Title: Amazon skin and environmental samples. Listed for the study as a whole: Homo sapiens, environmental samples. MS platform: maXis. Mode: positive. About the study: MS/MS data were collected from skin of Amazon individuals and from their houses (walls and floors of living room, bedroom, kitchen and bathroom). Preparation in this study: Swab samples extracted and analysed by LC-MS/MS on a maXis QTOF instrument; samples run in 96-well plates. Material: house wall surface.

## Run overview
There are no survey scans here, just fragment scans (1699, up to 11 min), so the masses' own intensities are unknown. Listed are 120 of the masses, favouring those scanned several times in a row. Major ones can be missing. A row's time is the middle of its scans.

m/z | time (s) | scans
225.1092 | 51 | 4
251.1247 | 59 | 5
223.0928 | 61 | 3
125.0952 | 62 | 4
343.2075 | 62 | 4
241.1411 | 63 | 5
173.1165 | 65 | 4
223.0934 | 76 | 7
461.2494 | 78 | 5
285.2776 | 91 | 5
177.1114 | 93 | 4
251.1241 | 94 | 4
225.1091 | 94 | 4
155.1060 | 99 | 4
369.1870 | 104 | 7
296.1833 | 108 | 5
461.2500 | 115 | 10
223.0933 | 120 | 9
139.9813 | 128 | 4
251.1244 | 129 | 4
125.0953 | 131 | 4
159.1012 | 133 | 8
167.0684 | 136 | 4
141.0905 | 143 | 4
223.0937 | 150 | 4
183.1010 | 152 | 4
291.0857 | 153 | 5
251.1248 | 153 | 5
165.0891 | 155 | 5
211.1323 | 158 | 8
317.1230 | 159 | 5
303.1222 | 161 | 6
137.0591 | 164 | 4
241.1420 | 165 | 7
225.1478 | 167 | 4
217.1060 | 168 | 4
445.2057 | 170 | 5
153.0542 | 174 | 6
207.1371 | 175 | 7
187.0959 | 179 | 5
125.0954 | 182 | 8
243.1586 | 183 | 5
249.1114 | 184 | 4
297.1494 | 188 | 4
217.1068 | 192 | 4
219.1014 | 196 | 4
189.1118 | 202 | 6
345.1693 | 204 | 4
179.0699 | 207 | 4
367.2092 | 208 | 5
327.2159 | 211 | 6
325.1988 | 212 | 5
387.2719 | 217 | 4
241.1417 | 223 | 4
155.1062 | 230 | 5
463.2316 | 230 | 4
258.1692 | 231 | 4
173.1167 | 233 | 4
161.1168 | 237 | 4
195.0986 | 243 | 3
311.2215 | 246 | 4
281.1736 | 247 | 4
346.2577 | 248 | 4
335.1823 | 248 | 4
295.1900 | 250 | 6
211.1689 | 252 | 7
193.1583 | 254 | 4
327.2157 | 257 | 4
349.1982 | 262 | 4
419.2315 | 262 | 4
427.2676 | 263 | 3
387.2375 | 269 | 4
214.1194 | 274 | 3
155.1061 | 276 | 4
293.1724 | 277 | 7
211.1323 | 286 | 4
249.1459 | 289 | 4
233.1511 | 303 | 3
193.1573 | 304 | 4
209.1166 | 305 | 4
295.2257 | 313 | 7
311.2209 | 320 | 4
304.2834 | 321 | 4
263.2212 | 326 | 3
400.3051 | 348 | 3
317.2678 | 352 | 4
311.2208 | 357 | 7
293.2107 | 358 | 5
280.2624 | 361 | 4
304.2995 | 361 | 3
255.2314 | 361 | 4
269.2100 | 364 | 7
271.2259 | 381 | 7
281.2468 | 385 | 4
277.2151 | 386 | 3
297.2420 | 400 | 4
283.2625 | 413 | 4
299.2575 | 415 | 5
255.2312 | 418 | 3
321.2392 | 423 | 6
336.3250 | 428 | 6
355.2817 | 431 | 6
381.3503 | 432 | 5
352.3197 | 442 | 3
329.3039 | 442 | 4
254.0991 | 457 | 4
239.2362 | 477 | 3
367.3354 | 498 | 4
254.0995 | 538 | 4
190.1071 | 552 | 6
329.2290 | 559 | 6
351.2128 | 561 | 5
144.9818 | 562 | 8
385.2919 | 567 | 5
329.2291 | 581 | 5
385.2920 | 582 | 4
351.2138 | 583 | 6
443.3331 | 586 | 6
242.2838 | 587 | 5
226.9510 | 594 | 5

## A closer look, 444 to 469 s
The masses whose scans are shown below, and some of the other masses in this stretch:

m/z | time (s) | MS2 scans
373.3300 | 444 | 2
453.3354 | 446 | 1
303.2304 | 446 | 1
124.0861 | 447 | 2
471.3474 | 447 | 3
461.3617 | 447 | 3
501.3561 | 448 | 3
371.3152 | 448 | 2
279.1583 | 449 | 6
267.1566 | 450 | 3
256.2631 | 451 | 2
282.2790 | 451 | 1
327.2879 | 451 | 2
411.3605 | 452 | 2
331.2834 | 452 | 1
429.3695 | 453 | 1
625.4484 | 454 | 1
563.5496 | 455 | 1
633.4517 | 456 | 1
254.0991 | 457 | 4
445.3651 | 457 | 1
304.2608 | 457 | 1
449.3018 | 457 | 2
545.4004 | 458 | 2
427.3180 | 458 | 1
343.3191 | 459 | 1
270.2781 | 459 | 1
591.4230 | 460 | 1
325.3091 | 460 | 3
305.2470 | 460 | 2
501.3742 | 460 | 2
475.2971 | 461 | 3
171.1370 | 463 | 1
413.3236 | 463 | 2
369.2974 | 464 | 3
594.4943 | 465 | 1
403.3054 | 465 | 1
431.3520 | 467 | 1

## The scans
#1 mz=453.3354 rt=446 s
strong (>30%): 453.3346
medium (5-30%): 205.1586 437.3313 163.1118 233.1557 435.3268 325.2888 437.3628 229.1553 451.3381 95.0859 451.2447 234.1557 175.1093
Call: Composition C30H45O3+; not identified further. This scan alone may not settle the call.

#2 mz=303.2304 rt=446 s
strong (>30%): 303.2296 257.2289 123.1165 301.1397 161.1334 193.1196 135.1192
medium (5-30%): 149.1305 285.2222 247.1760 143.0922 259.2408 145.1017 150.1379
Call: Best ion formula, uncertain: C20H31O2+. Some main peaks are unassigned, so the spectrum may be mixed.

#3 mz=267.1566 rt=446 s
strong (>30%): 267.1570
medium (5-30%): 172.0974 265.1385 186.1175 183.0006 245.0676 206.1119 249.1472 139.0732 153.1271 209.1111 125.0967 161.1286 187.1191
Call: Low-mass fragments fit 125.0967 C8H13O+.

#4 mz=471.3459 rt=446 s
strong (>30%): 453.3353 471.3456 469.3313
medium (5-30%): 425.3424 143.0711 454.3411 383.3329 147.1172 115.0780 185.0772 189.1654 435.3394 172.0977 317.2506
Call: Composition C30H47O4+; not identified further.

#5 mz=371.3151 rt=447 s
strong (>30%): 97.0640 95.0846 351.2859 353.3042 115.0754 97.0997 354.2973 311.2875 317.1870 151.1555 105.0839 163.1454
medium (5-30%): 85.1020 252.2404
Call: Best ion formula, uncertain: C22H43O4+. Some main peaks are unassigned, so the spectrum may be mixed.

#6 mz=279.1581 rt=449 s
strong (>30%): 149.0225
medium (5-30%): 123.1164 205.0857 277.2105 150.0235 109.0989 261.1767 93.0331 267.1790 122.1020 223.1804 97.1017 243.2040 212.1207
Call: Tentatively Dibutyl phthalate, CCCCOC(=O)c1ccccc1C(=O)OCCCC or a related isomer (C16H22O4, [M+H]+). Confidence 0.52. Likely class: Benzene and substituted derivatives.
Fragment ions: 93.0331 = C6H5O+ (C10H18O3 lost) | 97.1017 = C7H13+ (C9H10O4 lost) | 123.1164 = C9H15+ (C7H8O4 lost) | 149.0225 = C8H5O3+ (C8H18O lost) | 205.0857 = C12H13O3+ (C4H10O lost)
Possible structures for C16H22O4 [M+H]+ (probability): Dibutyl phthalate, CCCCOC(=O)c1ccccc1C(=O)OCCCC, p=32% | Butyl isobutyl phthalate, CCCCOC(=O)c1ccccc1C(=O)OCC(C)C, p=4% | Diisobutyl phthalate, CC(C)COC(=O)c1ccccc1C(=O)OCC(C)C, p=3% | not listed, p=61%

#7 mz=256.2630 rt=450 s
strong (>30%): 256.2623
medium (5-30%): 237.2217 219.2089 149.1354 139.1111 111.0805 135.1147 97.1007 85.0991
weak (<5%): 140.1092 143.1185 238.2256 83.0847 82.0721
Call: Best ion formula, uncertain: C16H34NO+. This scan alone may not settle the call.

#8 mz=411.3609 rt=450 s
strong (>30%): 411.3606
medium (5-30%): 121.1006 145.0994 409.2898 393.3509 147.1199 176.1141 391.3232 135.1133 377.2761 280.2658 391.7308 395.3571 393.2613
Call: Best ion formula, uncertain: C29H47O+. This scan alone may not settle the call. Some main peaks are unassigned, so the spectrum may be mixed.

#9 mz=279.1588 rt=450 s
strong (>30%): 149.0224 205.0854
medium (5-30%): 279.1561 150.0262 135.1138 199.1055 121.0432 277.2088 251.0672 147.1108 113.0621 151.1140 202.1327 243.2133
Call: Tentatively Dibutyl phthalate, CCCCOC(=O)c1ccccc1C(=O)OCCCC or a related isomer (C16H22O4, [M+H]+). Confidence 0.65. Likely class: Benzene and substituted derivatives.
Fragment ions: 149.0224 = C8H5O3+ (C8H18O lost) | 205.0854 = C12H13O3+ (C4H10O lost) | 279.1561 = C16H23O4+ precursor
Possible structures for C16H22O4 [M+H]+ (probability): Dibutyl phthalate, CCCCOC(=O)c1ccccc1C(=O)OCCCC, p=24% | Butyl isobutyl phthalate, CCCCOC(=O)c1ccccc1C(=O)OCC(C)C, p=10% | not listed, p=66%

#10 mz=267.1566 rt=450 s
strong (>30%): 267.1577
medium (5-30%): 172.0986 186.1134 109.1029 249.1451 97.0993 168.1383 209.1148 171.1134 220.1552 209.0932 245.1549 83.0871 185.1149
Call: Precursor loses H2O to 249.1451.

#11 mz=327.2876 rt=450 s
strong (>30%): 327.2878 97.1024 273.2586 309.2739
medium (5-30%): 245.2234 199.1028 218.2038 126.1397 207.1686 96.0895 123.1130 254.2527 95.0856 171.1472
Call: Best ion formula, uncertain: C20H39O3+. This scan alone may not settle the call. Some main peaks are unassigned, so the spectrum may be mixed.

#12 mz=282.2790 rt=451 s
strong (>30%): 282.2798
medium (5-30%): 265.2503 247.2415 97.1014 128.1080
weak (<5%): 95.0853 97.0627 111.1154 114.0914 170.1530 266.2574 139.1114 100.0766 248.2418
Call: Composition C18H36NO+; not identified further.

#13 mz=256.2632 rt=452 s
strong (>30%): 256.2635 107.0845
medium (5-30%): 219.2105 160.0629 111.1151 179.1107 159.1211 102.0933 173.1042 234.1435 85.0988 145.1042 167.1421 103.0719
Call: Best ion formula, uncertain: C16H34NO+. This scan alone may not settle the call. Some main peaks are unassigned, so the spectrum may be mixed.

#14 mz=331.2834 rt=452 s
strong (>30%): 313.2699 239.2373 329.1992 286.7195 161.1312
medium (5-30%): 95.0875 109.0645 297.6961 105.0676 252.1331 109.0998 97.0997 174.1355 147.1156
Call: Composition C19H39O4+; not identified further. This scan alone may not settle the call. Some main peaks are unassigned, so the spectrum may be mixed.

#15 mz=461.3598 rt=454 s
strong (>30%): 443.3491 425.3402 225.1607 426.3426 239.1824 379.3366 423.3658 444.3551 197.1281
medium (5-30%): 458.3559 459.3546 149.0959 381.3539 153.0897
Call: Composition C29H49O4+; not identified further. This scan alone may not settle the call. Some main peaks are unassigned, so the spectrum may be mixed.

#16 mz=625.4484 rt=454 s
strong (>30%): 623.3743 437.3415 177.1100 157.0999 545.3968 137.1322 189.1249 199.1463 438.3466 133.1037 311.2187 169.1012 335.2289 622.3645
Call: Low-mass fragments fit 169.1012 C13H13+, 137.1322 C10H17+.

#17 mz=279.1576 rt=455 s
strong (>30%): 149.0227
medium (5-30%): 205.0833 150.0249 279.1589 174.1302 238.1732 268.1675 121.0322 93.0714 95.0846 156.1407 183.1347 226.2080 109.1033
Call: Best ion formula, uncertain: C14H24NaO4+.

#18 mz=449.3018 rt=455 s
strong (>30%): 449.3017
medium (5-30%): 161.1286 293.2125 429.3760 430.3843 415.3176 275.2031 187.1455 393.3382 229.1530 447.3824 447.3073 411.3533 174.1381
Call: Best ion formula, uncertain: C28H42NaO3+. Another ion of the same compound would help confirm this.

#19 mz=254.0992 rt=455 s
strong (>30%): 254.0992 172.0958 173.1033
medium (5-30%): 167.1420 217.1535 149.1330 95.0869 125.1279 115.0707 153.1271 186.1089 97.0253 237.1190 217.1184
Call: Composition C10H17NNaO5+; not identified further. This scan alone may not settle the call.

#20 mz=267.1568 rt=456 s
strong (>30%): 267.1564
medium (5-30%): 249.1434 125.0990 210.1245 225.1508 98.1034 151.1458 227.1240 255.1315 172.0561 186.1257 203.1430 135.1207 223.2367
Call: Best ion formula, uncertain: C13H24NaO4+. The call may need more than this one scan.

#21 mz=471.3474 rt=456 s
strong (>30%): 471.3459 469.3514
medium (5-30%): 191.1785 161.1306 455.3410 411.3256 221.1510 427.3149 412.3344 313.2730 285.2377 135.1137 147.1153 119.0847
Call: Composition C30H47O4+; not identified further.

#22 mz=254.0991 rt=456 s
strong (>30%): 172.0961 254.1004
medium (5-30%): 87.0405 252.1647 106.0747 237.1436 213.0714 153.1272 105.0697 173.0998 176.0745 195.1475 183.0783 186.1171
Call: Best ion formula, uncertain: C10H17NNaO5+. This scan alone may not settle the call. Some main peaks are unassigned, so the spectrum may be mixed.

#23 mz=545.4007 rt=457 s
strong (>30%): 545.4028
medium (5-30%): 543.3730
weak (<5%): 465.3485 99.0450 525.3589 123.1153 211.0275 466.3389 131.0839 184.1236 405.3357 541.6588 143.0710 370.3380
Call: Best ion formula, uncertain: C28H58NaO8+. Another ion of the same compound would help confirm this.

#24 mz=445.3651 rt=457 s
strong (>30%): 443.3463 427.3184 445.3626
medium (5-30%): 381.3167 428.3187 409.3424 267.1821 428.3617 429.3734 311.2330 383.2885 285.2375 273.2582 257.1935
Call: Precursor loses 2 H2O to 409.3424.

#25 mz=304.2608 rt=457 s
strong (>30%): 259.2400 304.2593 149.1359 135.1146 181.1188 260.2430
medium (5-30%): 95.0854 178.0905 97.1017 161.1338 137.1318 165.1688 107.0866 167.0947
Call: Best ion formula, uncertain: C18H35NNaO+. Another ion of the same compound would help confirm this.

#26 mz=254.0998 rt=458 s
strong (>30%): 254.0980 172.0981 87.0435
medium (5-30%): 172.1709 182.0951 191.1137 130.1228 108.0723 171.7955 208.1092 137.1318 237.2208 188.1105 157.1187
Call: Best ion formula, uncertain: C10H17NNaO5+. This scan alone may not settle the call.

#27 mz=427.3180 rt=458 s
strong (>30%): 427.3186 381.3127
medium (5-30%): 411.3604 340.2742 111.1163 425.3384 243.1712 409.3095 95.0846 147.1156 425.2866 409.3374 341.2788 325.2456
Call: Best ion formula, uncertain: C28H43O3+. This scan alone may not settle the call.

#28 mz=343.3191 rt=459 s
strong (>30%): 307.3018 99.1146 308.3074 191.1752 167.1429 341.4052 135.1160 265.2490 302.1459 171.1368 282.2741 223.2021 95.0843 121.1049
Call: Best ion formula, uncertain: C21H43O3+. This scan alone may not settle the call. Some main peaks are unassigned, so the spectrum may be mixed.

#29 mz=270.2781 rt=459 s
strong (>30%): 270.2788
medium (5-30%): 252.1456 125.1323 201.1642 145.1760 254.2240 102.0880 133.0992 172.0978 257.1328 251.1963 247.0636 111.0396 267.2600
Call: Low-mass fragments fit 125.1323 C9H17+.

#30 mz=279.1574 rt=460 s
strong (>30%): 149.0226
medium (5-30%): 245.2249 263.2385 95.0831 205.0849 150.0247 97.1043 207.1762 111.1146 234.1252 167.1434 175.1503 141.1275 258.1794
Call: Best ion formula, uncertain: C14H24NaO4+.

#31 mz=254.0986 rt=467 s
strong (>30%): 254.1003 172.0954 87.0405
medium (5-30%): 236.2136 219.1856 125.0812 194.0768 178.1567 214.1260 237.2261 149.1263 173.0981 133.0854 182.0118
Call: Best ion formula, uncertain: C10H17NNaO5+. This scan alone may not settle the call.

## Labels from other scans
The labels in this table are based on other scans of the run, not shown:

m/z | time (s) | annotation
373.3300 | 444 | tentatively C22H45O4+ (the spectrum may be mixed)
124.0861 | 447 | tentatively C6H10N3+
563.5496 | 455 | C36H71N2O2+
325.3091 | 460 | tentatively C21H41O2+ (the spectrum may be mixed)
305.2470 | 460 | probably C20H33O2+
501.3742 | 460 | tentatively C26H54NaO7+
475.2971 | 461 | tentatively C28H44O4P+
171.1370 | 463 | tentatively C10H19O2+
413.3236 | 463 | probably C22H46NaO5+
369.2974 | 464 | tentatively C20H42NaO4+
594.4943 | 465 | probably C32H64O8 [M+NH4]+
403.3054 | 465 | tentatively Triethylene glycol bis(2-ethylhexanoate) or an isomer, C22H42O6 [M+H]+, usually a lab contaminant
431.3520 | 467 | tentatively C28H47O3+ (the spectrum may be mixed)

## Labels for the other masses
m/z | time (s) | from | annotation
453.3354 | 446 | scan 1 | probably C30H45O3+
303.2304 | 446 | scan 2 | tentatively C20H31O2+ (the spectrum may be mixed)
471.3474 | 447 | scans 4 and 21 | probably C30H47O4+
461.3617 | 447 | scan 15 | probably C29H49O4+ (the spectrum may be mixed)
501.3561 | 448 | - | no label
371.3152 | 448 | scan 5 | tentatively C22H43O4+ (the spectrum may be mixed)
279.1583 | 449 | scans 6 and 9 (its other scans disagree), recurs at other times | tentatively Dibutyl phthalate or an isomer, C16H22O4 [M+H]+, usually a lab contaminant (perhaps background, or a peak's tail)
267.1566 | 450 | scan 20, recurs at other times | tentatively C13H24NaO4+ (perhaps background, or a peak's tail)
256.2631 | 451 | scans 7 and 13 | tentatively C16H34NO+
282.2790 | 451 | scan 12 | probably C18H36NO+
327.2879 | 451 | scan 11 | tentatively C20H39O3+ (the spectrum may be mixed)
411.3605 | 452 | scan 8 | tentatively C29H47O+ (the spectrum may be mixed)
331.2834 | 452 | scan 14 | probably C19H39O4+ (the spectrum may be mixed)
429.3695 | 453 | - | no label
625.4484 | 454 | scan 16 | no label
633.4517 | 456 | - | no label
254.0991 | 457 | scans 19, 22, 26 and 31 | probably C10H17NNaO5+
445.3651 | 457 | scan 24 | no label
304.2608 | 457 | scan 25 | tentatively C18H35NNaO+
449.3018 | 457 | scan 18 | tentatively C28H42NaO3+
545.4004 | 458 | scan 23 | tentatively C28H58NaO8+
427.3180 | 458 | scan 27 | tentatively C28H43O3+
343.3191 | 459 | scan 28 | tentatively C21H43O3+ (the spectrum may be mixed)
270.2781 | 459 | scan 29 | no label
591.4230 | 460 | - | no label